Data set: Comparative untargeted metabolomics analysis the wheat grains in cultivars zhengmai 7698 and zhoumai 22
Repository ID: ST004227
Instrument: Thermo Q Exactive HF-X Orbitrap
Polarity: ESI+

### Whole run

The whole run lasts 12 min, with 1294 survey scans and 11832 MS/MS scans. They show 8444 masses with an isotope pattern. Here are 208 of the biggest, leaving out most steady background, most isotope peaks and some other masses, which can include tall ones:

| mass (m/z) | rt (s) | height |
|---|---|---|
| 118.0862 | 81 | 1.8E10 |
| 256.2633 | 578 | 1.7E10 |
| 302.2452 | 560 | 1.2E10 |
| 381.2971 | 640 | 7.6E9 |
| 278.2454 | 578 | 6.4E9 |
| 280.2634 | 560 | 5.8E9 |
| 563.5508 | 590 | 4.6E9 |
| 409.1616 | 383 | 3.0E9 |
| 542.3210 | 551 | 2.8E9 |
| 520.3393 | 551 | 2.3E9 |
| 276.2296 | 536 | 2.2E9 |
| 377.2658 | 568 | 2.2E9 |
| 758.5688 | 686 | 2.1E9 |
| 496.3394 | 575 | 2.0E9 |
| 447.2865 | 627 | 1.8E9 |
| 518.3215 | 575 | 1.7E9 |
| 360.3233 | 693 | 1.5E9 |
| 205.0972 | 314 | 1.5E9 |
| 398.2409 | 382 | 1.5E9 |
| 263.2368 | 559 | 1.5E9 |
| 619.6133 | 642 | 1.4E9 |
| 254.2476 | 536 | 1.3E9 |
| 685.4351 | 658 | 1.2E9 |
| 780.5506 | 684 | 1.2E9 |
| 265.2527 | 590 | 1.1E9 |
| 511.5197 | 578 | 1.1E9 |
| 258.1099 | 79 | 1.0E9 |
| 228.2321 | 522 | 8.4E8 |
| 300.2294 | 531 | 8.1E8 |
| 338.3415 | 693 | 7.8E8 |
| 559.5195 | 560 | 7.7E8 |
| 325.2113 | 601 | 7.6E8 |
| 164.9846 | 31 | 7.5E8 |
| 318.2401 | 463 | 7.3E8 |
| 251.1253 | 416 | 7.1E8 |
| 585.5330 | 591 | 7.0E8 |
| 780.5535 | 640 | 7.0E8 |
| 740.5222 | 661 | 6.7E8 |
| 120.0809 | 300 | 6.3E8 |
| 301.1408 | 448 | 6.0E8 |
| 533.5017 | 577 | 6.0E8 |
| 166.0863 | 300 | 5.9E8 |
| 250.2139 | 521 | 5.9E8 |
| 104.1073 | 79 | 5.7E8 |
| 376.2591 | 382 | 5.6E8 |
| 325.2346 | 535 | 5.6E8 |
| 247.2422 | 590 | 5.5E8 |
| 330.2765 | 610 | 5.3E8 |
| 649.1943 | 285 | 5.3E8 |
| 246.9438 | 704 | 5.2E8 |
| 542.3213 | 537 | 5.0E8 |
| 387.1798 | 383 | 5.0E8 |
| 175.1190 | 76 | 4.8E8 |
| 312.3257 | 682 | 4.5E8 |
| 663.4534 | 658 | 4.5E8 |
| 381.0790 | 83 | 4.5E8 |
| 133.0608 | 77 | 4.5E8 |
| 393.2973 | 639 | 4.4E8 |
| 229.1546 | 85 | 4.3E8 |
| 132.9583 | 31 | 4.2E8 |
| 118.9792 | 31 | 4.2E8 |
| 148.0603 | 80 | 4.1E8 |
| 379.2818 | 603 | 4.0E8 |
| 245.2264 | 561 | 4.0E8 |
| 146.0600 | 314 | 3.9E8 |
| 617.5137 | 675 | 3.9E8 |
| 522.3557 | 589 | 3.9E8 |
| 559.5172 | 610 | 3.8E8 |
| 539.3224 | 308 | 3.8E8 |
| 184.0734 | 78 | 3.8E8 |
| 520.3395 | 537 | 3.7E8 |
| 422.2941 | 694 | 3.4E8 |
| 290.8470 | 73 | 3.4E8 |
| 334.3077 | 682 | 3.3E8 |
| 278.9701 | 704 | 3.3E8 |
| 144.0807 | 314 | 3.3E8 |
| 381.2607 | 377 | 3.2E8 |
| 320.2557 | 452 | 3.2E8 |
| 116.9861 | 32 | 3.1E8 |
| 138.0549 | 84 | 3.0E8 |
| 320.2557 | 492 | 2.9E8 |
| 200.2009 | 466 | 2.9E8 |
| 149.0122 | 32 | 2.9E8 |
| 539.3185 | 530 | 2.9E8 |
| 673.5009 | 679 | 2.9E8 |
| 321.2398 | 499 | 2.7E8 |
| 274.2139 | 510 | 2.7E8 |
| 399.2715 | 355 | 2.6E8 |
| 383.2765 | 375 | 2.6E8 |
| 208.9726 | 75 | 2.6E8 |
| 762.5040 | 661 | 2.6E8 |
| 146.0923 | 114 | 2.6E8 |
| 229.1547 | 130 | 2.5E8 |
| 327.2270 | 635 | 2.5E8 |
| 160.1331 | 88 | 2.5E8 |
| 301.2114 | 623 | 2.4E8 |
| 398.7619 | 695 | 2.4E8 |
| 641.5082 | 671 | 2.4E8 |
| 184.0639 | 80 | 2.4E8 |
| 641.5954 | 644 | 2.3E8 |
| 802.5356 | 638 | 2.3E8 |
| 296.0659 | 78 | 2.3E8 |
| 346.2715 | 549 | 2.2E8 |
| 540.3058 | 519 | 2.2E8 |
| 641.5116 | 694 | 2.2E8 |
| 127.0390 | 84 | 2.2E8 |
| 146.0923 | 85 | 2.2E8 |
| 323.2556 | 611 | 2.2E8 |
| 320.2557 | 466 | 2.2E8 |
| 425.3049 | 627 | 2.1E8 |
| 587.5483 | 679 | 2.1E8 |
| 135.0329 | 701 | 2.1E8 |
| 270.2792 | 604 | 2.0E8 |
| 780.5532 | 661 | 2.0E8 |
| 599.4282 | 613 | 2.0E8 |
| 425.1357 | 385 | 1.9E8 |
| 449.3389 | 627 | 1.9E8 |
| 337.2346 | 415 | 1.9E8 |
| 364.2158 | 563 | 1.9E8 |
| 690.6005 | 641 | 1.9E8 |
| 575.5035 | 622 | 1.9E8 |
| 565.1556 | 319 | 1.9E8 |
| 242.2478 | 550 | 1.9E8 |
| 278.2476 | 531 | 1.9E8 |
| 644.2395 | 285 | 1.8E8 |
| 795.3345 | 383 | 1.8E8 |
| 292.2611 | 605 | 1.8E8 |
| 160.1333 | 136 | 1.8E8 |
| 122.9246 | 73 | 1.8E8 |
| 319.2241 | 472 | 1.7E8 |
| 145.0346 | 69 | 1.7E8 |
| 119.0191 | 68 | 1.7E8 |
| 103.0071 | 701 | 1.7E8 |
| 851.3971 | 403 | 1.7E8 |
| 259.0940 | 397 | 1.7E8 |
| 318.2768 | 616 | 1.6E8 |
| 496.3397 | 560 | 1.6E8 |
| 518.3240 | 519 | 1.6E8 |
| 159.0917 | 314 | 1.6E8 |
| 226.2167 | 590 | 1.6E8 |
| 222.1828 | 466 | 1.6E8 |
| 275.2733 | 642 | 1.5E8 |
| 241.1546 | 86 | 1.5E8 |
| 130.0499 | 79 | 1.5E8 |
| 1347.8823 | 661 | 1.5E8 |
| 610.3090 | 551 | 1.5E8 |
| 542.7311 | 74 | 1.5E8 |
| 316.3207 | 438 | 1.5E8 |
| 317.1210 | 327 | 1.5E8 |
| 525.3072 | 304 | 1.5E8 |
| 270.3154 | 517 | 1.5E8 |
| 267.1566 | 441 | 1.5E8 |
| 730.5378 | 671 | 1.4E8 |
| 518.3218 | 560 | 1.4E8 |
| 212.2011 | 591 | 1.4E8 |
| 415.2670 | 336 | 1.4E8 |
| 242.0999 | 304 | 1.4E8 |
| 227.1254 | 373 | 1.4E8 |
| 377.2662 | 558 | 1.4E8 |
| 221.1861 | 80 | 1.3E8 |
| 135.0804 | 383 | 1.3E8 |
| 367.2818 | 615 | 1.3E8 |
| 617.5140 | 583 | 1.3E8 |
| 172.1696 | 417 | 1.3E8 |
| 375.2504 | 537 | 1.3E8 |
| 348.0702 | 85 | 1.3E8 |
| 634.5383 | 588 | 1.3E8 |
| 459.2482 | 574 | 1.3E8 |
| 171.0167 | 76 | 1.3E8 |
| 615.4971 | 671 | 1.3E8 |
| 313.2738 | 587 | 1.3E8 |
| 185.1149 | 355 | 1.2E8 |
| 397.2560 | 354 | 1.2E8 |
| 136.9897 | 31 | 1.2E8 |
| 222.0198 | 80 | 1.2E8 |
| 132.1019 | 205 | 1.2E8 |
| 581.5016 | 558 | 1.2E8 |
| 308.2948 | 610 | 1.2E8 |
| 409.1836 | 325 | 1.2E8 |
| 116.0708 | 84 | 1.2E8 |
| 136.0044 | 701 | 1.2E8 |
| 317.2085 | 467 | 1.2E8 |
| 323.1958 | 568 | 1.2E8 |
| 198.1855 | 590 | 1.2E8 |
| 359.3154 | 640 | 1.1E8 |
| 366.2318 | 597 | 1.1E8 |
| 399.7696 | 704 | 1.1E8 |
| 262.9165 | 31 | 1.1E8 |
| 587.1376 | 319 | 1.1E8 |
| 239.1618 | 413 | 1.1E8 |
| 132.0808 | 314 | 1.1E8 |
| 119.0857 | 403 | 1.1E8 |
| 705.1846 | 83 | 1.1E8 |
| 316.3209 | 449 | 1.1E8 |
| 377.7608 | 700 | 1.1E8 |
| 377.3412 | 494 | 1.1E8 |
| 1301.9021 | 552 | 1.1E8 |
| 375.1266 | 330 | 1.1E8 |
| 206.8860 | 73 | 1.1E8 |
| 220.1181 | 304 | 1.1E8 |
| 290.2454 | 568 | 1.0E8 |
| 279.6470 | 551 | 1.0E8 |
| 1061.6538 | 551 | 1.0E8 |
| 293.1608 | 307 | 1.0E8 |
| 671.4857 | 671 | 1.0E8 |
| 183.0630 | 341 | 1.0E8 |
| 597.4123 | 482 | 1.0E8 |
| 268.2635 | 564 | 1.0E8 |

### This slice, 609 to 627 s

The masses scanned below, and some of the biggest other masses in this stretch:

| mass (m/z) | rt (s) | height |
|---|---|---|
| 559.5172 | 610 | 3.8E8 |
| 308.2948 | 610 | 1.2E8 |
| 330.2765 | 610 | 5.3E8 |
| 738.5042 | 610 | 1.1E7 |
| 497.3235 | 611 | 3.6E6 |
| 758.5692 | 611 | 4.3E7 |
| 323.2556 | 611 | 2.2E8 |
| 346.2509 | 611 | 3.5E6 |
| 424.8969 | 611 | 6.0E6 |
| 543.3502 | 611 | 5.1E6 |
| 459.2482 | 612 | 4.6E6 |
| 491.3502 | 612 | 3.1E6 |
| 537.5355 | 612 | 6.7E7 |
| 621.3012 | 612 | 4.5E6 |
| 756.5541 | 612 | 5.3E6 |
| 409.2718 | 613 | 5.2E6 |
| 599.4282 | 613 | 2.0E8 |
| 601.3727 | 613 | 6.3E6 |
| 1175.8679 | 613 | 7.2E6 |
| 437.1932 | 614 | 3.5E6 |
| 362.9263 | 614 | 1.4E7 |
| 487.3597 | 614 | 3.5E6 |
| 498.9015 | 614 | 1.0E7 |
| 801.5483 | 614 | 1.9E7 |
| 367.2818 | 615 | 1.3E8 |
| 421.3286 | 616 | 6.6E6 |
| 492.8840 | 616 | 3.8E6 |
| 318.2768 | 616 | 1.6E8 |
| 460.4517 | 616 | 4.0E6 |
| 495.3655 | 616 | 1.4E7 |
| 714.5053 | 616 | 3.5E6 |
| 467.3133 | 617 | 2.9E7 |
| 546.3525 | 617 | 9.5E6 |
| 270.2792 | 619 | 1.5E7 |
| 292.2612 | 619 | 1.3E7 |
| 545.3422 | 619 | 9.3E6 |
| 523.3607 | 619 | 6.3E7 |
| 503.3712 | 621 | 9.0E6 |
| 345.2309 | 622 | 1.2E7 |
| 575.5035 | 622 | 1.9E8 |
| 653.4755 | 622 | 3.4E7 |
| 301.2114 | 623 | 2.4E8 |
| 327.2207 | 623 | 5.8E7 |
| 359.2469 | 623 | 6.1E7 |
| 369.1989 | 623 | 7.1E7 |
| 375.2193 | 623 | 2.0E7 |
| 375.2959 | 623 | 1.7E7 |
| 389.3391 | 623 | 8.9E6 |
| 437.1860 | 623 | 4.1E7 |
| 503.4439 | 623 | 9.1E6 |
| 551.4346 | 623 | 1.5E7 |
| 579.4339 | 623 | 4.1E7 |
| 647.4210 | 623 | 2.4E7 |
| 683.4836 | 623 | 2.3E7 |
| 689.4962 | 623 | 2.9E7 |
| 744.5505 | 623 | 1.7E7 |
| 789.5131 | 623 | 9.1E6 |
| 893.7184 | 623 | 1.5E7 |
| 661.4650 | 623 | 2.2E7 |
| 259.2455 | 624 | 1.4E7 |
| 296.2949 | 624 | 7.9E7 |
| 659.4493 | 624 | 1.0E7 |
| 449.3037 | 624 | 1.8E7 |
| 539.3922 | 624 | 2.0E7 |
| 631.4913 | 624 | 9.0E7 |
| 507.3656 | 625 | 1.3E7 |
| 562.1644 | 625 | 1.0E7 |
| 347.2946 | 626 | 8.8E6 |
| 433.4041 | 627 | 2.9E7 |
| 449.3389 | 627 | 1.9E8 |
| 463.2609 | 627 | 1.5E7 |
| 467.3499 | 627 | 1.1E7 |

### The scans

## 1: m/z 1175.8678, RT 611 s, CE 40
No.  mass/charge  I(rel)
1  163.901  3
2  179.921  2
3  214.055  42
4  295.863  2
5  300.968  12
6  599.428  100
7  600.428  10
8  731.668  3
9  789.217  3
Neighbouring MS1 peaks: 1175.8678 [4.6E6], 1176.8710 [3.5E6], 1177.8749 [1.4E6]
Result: Best ion formula, uncertain: C70H120NaO12+. Another ion of the same compound would help confirm this. Much of the strong signal is not assigned to this ion.

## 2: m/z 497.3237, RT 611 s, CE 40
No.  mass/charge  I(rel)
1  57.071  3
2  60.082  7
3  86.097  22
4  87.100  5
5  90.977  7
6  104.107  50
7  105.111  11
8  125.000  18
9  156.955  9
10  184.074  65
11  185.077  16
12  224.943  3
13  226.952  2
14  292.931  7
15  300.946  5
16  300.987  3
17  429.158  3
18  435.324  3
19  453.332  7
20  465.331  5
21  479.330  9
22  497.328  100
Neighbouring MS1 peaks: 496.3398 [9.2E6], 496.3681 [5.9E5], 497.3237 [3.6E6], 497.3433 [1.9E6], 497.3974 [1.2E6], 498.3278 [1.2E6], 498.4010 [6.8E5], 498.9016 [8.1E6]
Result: Fragments with one fitting formula: 104.107 C5H14NO+, 86.097 C5H12N+, 60.082 C3H10N+. Possible markers: 104.107 (choline).

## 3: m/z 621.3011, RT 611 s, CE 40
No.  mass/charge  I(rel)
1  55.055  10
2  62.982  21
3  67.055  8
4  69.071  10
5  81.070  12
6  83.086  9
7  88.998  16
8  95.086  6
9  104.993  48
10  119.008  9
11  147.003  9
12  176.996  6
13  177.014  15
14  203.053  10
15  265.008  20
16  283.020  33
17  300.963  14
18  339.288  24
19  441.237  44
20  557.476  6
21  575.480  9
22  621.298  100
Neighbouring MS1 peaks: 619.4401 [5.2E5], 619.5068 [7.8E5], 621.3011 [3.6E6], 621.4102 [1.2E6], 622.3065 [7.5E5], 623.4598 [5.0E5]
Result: Neutral losses: C6H12O6 to 441.237. Fragments with one fitting formula: 95.086 C7H11+, 83.086 C6H11+, 81.070 C6H9+, 69.071 C5H9+, 67.055 C5H7+, 55.055 C4H7+.

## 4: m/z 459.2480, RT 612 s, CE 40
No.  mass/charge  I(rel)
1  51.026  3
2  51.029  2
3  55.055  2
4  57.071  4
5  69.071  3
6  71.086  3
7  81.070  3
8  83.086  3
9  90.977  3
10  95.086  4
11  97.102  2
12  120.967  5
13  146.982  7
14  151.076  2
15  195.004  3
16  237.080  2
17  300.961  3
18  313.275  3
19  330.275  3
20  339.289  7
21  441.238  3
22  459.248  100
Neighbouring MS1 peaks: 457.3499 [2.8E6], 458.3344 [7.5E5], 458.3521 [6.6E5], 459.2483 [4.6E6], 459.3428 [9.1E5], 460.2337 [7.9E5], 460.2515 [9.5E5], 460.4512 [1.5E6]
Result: Probably LPA 18:1, C21H41O7P, as [M+Na]+. Confidence 0.79.
Peak formulas, by exact mass:
  55.055 = C4H7+
  57.071 = C4H9+
  69.071 = C5H9+
  71.086 = C5H11+
  81.070 = C6H9+
  83.086 = C6H11+
  95.086 = C7H11+
  97.102 = C7H13+
  146.982 = C2H5NaO4P+
  151.076 = C9H11O2+
  195.004 = C3H9NaO6P+
  313.275 = C19H37O3+
  339.289 = C19H40NaO3+
  441.238 = C21H39NaO6P+
  459.248 = C21H41NaO7P+ (precursor)

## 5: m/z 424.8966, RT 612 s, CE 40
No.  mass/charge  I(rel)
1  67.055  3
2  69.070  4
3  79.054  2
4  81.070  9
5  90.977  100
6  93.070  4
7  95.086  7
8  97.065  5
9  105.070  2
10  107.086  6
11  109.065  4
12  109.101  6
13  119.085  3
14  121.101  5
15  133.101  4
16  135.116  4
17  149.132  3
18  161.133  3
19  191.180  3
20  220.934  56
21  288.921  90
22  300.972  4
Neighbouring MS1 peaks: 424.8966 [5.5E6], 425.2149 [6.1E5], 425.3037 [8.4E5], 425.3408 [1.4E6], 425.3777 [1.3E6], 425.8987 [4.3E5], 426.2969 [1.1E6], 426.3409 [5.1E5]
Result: Fragments with one fitting formula: 109.101 C8H13+, 107.086 C8H11+, 95.086 C7H11+, 81.070 C6H9+.

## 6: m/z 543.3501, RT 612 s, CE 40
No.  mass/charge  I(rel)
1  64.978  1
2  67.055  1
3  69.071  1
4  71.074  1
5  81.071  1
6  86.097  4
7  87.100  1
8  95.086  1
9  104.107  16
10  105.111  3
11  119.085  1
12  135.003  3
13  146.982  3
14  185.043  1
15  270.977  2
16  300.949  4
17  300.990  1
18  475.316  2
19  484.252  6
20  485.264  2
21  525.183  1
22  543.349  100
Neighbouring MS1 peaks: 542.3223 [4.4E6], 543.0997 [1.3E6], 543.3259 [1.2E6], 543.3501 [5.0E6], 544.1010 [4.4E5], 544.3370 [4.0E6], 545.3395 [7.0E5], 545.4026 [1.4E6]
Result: Fragments with one fitting formula: 104.107 C5H14NO+, 95.086 C7H11+, 86.097 C5H12N+, 81.071 C6H9+, 67.055 C5H7+. Possible markers: 104.107 (choline), 86.097 (leucine or isoleucine immonium).

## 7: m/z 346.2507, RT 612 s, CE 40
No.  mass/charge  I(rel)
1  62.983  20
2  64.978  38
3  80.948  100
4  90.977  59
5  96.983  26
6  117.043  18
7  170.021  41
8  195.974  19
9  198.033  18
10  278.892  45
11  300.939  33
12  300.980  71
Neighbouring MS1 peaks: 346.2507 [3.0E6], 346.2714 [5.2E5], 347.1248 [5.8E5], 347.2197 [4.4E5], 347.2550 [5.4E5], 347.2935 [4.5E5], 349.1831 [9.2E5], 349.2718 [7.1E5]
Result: Ion formula C20H37KNO+; adduct and structure open. Another ion of the same compound would help confirm this.

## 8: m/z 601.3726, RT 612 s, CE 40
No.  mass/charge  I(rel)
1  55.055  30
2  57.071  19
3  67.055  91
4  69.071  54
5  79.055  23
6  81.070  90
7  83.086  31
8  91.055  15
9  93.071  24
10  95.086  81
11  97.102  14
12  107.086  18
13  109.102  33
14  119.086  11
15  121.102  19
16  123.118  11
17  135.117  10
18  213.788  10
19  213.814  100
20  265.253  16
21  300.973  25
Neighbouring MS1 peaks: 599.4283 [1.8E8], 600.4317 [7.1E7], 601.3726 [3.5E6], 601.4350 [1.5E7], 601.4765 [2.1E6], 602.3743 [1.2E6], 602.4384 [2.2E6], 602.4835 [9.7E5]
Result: Fragments with one fitting formula: 135.117 C10H15+, 123.118 C9H15+, 121.102 C9H13+, 119.086 C9H11+, 109.102 C8H13+, 107.086 C8H11+, 97.102 C7H13+, 95.086 C7H11+, 93.071 C7H9+, 91.055 C7H7+, 83.086 C6H11+, 81.070 C6H9+, 79.055 C6H7+, 69.071 C5H9+, 67.055 C5H7+, 57.071 C4H9+, 55.055 C4H7+. Possible markers: 91.055 (benzyl or tropylium). The spectrum may be mixed.

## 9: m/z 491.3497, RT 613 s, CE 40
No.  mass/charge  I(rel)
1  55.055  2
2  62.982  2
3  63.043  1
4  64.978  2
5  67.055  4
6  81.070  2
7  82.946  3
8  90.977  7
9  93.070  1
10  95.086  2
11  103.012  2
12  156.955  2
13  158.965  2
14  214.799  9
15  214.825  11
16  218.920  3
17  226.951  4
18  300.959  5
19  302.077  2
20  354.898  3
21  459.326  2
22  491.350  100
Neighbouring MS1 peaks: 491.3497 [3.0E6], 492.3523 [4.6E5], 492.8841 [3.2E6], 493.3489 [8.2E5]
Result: Neutral losses: CH4O to 459.326. Fragments with one fitting formula: 95.086 C7H11+, 93.070 C7H9+, 81.070 C6H9+, 67.055 C5H7+, 55.055 C4H7+.

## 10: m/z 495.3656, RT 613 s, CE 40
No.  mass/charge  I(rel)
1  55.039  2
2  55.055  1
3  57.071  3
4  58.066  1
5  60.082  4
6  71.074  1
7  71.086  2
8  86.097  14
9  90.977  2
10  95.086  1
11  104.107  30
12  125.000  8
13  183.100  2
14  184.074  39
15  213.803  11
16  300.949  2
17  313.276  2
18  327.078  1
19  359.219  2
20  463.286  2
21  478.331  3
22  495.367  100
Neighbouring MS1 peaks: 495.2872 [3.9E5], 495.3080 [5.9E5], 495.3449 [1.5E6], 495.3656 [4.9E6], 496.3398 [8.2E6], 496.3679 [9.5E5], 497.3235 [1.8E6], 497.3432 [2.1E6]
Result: Formula candidates: C23H52N4O5P+ 0.26. Fragments with one fitting formula: 104.107 C5H14NO+, 86.097 C5H12N+, 60.082 C3H10N+, 57.071 C4H9+. Possible markers: 104.107 (choline).

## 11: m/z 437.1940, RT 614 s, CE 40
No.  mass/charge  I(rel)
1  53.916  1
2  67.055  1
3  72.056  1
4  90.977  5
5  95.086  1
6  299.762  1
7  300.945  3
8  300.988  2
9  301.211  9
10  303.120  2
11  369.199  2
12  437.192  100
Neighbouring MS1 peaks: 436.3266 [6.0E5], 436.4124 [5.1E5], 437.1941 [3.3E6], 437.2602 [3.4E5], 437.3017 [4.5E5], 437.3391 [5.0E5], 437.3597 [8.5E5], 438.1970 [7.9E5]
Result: Fragments with one fitting formula: 95.086 C7H11+, 67.055 C5H7+.

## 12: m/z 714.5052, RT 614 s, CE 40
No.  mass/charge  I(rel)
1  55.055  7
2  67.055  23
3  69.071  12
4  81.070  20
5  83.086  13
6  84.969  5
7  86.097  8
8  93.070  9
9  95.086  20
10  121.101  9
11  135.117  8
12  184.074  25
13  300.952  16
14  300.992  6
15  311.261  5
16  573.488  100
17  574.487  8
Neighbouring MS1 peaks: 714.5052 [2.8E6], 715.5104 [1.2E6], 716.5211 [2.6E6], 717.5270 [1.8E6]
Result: Ion formula C39H73NO8P+; adduct and structure open. Confidence 0.99. Likely class: Glycerophospholipids.
Peak formulas, by exact mass:
  55.055 = C4H7+
  67.055 = C5H7+
  69.071 = C5H9+
  81.070 = C6H9+
  83.086 = C6H11+
  86.097 = C5H12N+
  93.070 = C7H9+
  95.086 = C7H11+
  121.101 = C9H13+
  135.117 = C10H15+
  184.074 = C5H15NO4P+
  573.488 = C37H65O4+
  574.487 = C36H64NO4+

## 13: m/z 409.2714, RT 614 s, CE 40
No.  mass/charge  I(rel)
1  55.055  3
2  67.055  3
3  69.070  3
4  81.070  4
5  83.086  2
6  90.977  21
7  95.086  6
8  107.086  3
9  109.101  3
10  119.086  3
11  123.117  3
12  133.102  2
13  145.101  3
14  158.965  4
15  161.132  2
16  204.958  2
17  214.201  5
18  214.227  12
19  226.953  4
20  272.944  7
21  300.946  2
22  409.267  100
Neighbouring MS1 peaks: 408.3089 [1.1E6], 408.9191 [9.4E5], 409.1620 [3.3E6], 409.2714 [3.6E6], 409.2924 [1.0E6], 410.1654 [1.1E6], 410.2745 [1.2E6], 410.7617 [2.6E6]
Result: Fragments with one fitting formula: 161.132 C12H17+, 145.101 C11H13+, 133.102 C10H13+, 123.117 C9H15+, 119.086 C9H11+, 109.101 C8H13+, 107.086 C8H11+, 95.086 C7H11+, 83.086 C6H11+, 81.070 C6H9+, 69.070 C5H9+, 67.055 C5H7+, 55.055 C4H7+. The spectrum may be mixed.

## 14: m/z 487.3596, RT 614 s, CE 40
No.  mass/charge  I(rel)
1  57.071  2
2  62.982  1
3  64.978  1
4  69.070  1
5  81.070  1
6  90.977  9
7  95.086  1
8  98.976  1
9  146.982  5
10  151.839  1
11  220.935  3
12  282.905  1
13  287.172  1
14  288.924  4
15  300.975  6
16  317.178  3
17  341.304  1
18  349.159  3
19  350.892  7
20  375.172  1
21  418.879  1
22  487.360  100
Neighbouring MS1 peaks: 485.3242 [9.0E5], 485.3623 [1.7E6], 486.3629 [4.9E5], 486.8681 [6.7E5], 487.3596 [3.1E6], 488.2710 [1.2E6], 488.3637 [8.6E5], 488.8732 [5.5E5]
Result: Neutral losses: C6H10O4 to 341.304. Fragments with one fitting formula: 95.086 C7H11+, 81.070 C6H9+, 69.070 C5H9+, 57.071 C4H9+.

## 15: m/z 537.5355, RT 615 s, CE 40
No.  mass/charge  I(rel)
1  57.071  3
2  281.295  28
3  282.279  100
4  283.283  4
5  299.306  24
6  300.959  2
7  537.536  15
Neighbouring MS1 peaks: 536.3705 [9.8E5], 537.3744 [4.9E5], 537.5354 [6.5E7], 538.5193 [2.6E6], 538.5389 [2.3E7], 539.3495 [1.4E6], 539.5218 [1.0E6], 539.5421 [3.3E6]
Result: Tentatively N-[2-(hexadecanoylamino)ethyl]hexadecanamide, CCCCCCCCCCCCCCCC(=O)NCCNC(=O)CCCCCCCCCCCCCCC or a related isomer (C34H68N2O2, [M+H]+). Confidence 0.68. Likely class: Fatty Acyls.
Peak formulas, by exact mass:
  281.295 = C18H37N2+
  282.279 = C18H36NO+
  299.306 = C18H39N2O+
  537.536 = C34H69N2O2+ (precursor)

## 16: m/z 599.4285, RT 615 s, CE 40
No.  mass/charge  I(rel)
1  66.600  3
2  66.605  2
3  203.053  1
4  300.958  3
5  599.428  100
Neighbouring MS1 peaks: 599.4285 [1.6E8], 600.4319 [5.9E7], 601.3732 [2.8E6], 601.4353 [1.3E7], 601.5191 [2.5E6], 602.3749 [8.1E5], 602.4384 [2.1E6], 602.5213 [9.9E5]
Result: Best ion formula, uncertain: C35H60NaO6+.

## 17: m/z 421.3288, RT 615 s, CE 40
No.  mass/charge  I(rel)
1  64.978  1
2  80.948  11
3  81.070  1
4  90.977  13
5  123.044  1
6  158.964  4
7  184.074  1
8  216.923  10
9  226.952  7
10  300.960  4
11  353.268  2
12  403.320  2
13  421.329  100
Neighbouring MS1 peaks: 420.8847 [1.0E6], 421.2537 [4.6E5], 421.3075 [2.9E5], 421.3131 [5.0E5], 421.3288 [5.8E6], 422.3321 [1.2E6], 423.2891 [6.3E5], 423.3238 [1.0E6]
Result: Neutral losses: H2O to 403.320, C5H8 to 353.268. Fragments with one fitting formula: 123.044 C7H7O2+, 81.070 C6H9+.

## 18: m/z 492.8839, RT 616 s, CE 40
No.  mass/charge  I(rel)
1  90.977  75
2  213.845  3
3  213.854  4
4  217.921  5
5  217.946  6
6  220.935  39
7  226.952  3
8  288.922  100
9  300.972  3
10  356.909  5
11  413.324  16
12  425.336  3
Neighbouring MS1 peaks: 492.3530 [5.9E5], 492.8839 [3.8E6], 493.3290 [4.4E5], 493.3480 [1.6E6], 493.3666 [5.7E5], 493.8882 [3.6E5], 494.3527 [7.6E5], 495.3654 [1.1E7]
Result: Likely inorganic or metal-containing ion. Confidence 0.80.

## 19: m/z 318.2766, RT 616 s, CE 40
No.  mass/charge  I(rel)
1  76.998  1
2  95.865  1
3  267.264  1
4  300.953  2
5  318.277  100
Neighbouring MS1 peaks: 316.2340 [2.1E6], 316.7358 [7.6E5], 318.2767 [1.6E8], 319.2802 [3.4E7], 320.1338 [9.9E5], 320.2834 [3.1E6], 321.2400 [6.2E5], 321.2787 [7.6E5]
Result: Ion formula C19H37NNaO+; adduct and structure open. Another ion of the same compound would help confirm this.

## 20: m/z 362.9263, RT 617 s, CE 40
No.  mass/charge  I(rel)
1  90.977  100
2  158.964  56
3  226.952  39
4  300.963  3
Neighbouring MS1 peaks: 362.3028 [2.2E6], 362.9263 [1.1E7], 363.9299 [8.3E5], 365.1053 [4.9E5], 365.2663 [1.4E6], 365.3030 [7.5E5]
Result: Likely salt cluster ion. Confidence 0.80.

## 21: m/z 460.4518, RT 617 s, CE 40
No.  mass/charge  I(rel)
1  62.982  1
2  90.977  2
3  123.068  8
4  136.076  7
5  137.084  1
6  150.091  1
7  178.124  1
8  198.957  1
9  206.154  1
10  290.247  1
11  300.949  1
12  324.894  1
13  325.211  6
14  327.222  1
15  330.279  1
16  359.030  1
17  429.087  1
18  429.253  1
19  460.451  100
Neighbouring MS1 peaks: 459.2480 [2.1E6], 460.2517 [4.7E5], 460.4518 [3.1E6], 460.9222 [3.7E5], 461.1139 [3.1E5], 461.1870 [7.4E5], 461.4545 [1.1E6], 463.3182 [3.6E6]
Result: Best ion formula, uncertain: C31H58NO+. Confidence 0.51.
Peak formulas, by exact mass:
  123.068 = C7H9NO+•
  136.076 = C8H10NO+
  150.091 = C9H12NO+
  178.124 = C11H16NO+
  206.154 = C13H20NO+
  290.247 = C19H32NO+
  460.451 = C31H58NO+ (precursor)

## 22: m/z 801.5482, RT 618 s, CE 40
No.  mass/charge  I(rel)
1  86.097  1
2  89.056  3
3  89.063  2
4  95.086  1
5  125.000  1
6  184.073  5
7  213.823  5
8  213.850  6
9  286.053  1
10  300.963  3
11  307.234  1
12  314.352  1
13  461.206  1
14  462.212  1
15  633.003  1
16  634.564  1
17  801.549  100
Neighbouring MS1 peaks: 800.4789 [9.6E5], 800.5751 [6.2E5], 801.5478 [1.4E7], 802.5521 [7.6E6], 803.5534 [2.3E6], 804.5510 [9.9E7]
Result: Fragments with one fitting formula: 95.086 C7H11+, 86.097 C5H12N+.

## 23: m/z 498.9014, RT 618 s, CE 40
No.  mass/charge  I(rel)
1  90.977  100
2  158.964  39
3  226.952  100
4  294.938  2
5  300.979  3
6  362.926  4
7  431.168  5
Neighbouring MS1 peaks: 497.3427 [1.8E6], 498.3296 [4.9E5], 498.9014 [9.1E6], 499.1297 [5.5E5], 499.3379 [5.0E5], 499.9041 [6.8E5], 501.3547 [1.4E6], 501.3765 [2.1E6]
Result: Likely salt cluster ion. Confidence 0.96.

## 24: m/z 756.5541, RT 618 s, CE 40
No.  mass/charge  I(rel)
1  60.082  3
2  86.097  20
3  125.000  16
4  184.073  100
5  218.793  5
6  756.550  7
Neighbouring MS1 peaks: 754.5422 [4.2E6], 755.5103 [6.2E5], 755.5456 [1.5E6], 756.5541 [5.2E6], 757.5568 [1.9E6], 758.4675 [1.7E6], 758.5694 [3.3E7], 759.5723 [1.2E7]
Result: phosphatidylcholine; PC 34:3; C42H78NO8P; [M+H]+.
Peak formulas, by exact mass:
  86.097 = C5H12N+
  125.000 = C2H6O4P+
  184.073 = C5H15NO4P+
  756.550 = C42H79NO8P+ (precursor)

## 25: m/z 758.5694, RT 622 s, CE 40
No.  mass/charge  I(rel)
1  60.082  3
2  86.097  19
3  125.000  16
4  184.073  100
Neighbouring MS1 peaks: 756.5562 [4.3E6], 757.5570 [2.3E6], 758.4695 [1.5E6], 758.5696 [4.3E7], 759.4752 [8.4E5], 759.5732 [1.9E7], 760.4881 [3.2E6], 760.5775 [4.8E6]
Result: PC 34:2, C42H80NO8P, [M+H]+; phosphatidylcholine by its class-specific fragments. Only the total of carbons and double bonds is known.
Peak formulas, by exact mass:
  86.097 = C5H12N+
  125.000 = C2H6O4P+
  184.073 = C5H15NO4P+

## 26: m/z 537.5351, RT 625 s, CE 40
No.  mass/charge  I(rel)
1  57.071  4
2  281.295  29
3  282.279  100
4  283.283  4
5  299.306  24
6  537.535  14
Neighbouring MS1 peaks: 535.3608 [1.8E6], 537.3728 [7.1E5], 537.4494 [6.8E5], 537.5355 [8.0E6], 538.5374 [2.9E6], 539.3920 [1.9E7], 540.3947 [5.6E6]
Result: Ion C34H69N2O2+, likely [M+H]+ of C34H68N2O2; structure open. Confidence 0.98. Likely class: Fatty Acyls.
Peak formulas, by exact mass:
  57.071 = C4H9+
  281.295 = C18H37N2+
  282.279 = C18H36NO+
  299.306 = C18H39N2O+
  537.535 = C34H69N2O2+ (precursor)
Ranked candidates for C34H68N2O2 [M+H]+:
  N-[2-(hexadecanoylamino)ethyl]hexadecanamide, CCCCCCCCCCCCCCCC(=O)NCCNC(=O)CCCCCCCCCCCCCCC: 0.61
  2-hexyl-N-[2-(2-hexyldecanoylamino)ethyl]decanamide, CCCCCCCCC(CCCCCC)C(=O)NCCNC(=O)C(CCCCCC)CCCCCCCC: 0.04
  something else: 0.35

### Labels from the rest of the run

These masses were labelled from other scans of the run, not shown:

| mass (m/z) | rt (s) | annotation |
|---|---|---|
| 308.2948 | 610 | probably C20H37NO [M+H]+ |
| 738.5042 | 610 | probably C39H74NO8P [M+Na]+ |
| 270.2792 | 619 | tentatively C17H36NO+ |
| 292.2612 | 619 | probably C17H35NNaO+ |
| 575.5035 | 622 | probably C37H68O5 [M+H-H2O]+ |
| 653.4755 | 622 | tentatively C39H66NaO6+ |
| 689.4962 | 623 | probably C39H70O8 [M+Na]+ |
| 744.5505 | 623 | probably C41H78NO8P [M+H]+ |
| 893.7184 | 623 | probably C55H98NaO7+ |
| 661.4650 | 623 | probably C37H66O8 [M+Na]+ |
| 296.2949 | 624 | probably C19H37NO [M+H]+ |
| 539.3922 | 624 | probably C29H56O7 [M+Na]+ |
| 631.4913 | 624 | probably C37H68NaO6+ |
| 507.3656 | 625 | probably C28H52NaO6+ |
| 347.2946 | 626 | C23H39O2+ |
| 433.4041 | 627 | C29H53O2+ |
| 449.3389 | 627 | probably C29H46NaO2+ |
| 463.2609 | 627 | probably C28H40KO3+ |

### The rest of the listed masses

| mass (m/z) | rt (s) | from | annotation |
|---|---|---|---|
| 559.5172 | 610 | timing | probably [M+Na]+ of the molecule that gives 537.5355 (tentatively N-[2-(hexadecanoylamino)ethyl]hexadecanamide or an isomer), usually a lab contaminant |
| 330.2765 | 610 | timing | probably [M+Na]+ of the molecule that gives 308.2948 (C20H37NO) |
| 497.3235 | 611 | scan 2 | unlabelled |
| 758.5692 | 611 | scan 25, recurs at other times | PC 34:2, C42H80NO8P [M+H]+ (perhaps background, or a peak's tail) |
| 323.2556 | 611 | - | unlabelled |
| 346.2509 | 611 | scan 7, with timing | probably [M+K]+ of the molecule that gives 308.2948 (C20H37NO) |
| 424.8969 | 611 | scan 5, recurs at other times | unlabelled (perhaps background, or a peak's tail) |
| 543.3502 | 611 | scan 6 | unlabelled |
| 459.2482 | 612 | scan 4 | likely LPA 18:1, C21H41O7P [M+Na]+ |
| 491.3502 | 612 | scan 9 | unlabelled |
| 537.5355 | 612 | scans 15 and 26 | tentatively N-[2-(hexadecanoylamino)ethyl]hexadecanamide or an isomer, C34H68N2O2 [M+H]+, usually a lab contaminant |
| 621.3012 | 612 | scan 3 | unlabelled |
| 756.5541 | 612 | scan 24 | PC 34:3, C42H78NO8P [M+H]+ |
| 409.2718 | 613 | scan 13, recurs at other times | unlabelled (perhaps background, or a peak's tail) |
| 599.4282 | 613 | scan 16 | tentatively C35H60NaO6+ |
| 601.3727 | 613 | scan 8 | unlabelled |
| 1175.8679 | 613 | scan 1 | tentatively C70H120NaO12+ (the spectrum may be mixed) |
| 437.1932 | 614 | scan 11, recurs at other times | unlabelled (perhaps background, or a peak's tail) |
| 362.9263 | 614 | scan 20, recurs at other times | probably a salt cluster ion (perhaps background, or a peak's tail) |
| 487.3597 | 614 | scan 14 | unlabelled |
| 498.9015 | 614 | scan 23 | probably a salt cluster ion |
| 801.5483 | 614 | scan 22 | unlabelled |
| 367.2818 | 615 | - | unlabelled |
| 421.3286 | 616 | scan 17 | unlabelled |
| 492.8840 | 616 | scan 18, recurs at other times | probably an inorganic or metal-containing ion (perhaps background, or a peak's tail) |
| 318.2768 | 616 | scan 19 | probably C19H37NNaO+ |
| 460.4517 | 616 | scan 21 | tentatively C31H58NO+ |
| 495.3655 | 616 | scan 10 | unlabelled |
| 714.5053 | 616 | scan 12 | C39H73NO8P+ |
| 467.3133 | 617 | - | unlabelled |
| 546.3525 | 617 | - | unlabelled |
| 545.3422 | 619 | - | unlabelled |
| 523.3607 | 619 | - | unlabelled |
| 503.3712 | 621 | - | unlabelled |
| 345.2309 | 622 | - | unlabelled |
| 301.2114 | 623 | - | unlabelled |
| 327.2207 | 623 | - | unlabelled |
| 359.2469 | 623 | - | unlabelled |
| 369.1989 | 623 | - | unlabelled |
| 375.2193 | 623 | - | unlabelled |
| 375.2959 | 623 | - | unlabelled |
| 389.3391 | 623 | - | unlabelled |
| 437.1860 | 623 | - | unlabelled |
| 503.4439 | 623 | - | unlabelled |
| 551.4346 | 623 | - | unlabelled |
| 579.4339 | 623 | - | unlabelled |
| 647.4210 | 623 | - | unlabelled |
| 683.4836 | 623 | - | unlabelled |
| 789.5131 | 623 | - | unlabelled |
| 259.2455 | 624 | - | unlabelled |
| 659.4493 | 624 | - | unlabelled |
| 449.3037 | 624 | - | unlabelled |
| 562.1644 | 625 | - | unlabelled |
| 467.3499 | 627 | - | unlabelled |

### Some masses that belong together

- At 610 s, 3 masses probably come from one molecule, C20H37NO: 308.2948 [M+H]+, 330.2765 [M+Na]+ and 346.2509 [M+K]+.
- At 612 s, 2 masses probably come from one molecule, tentatively N-[2-(hexadecanoylamino)ethyl]hexadecanamide or an isomer (C34H68N2O2), usually a lab contaminant: 537.5355 [M+H]+ and 559.5172 [M+Na]+.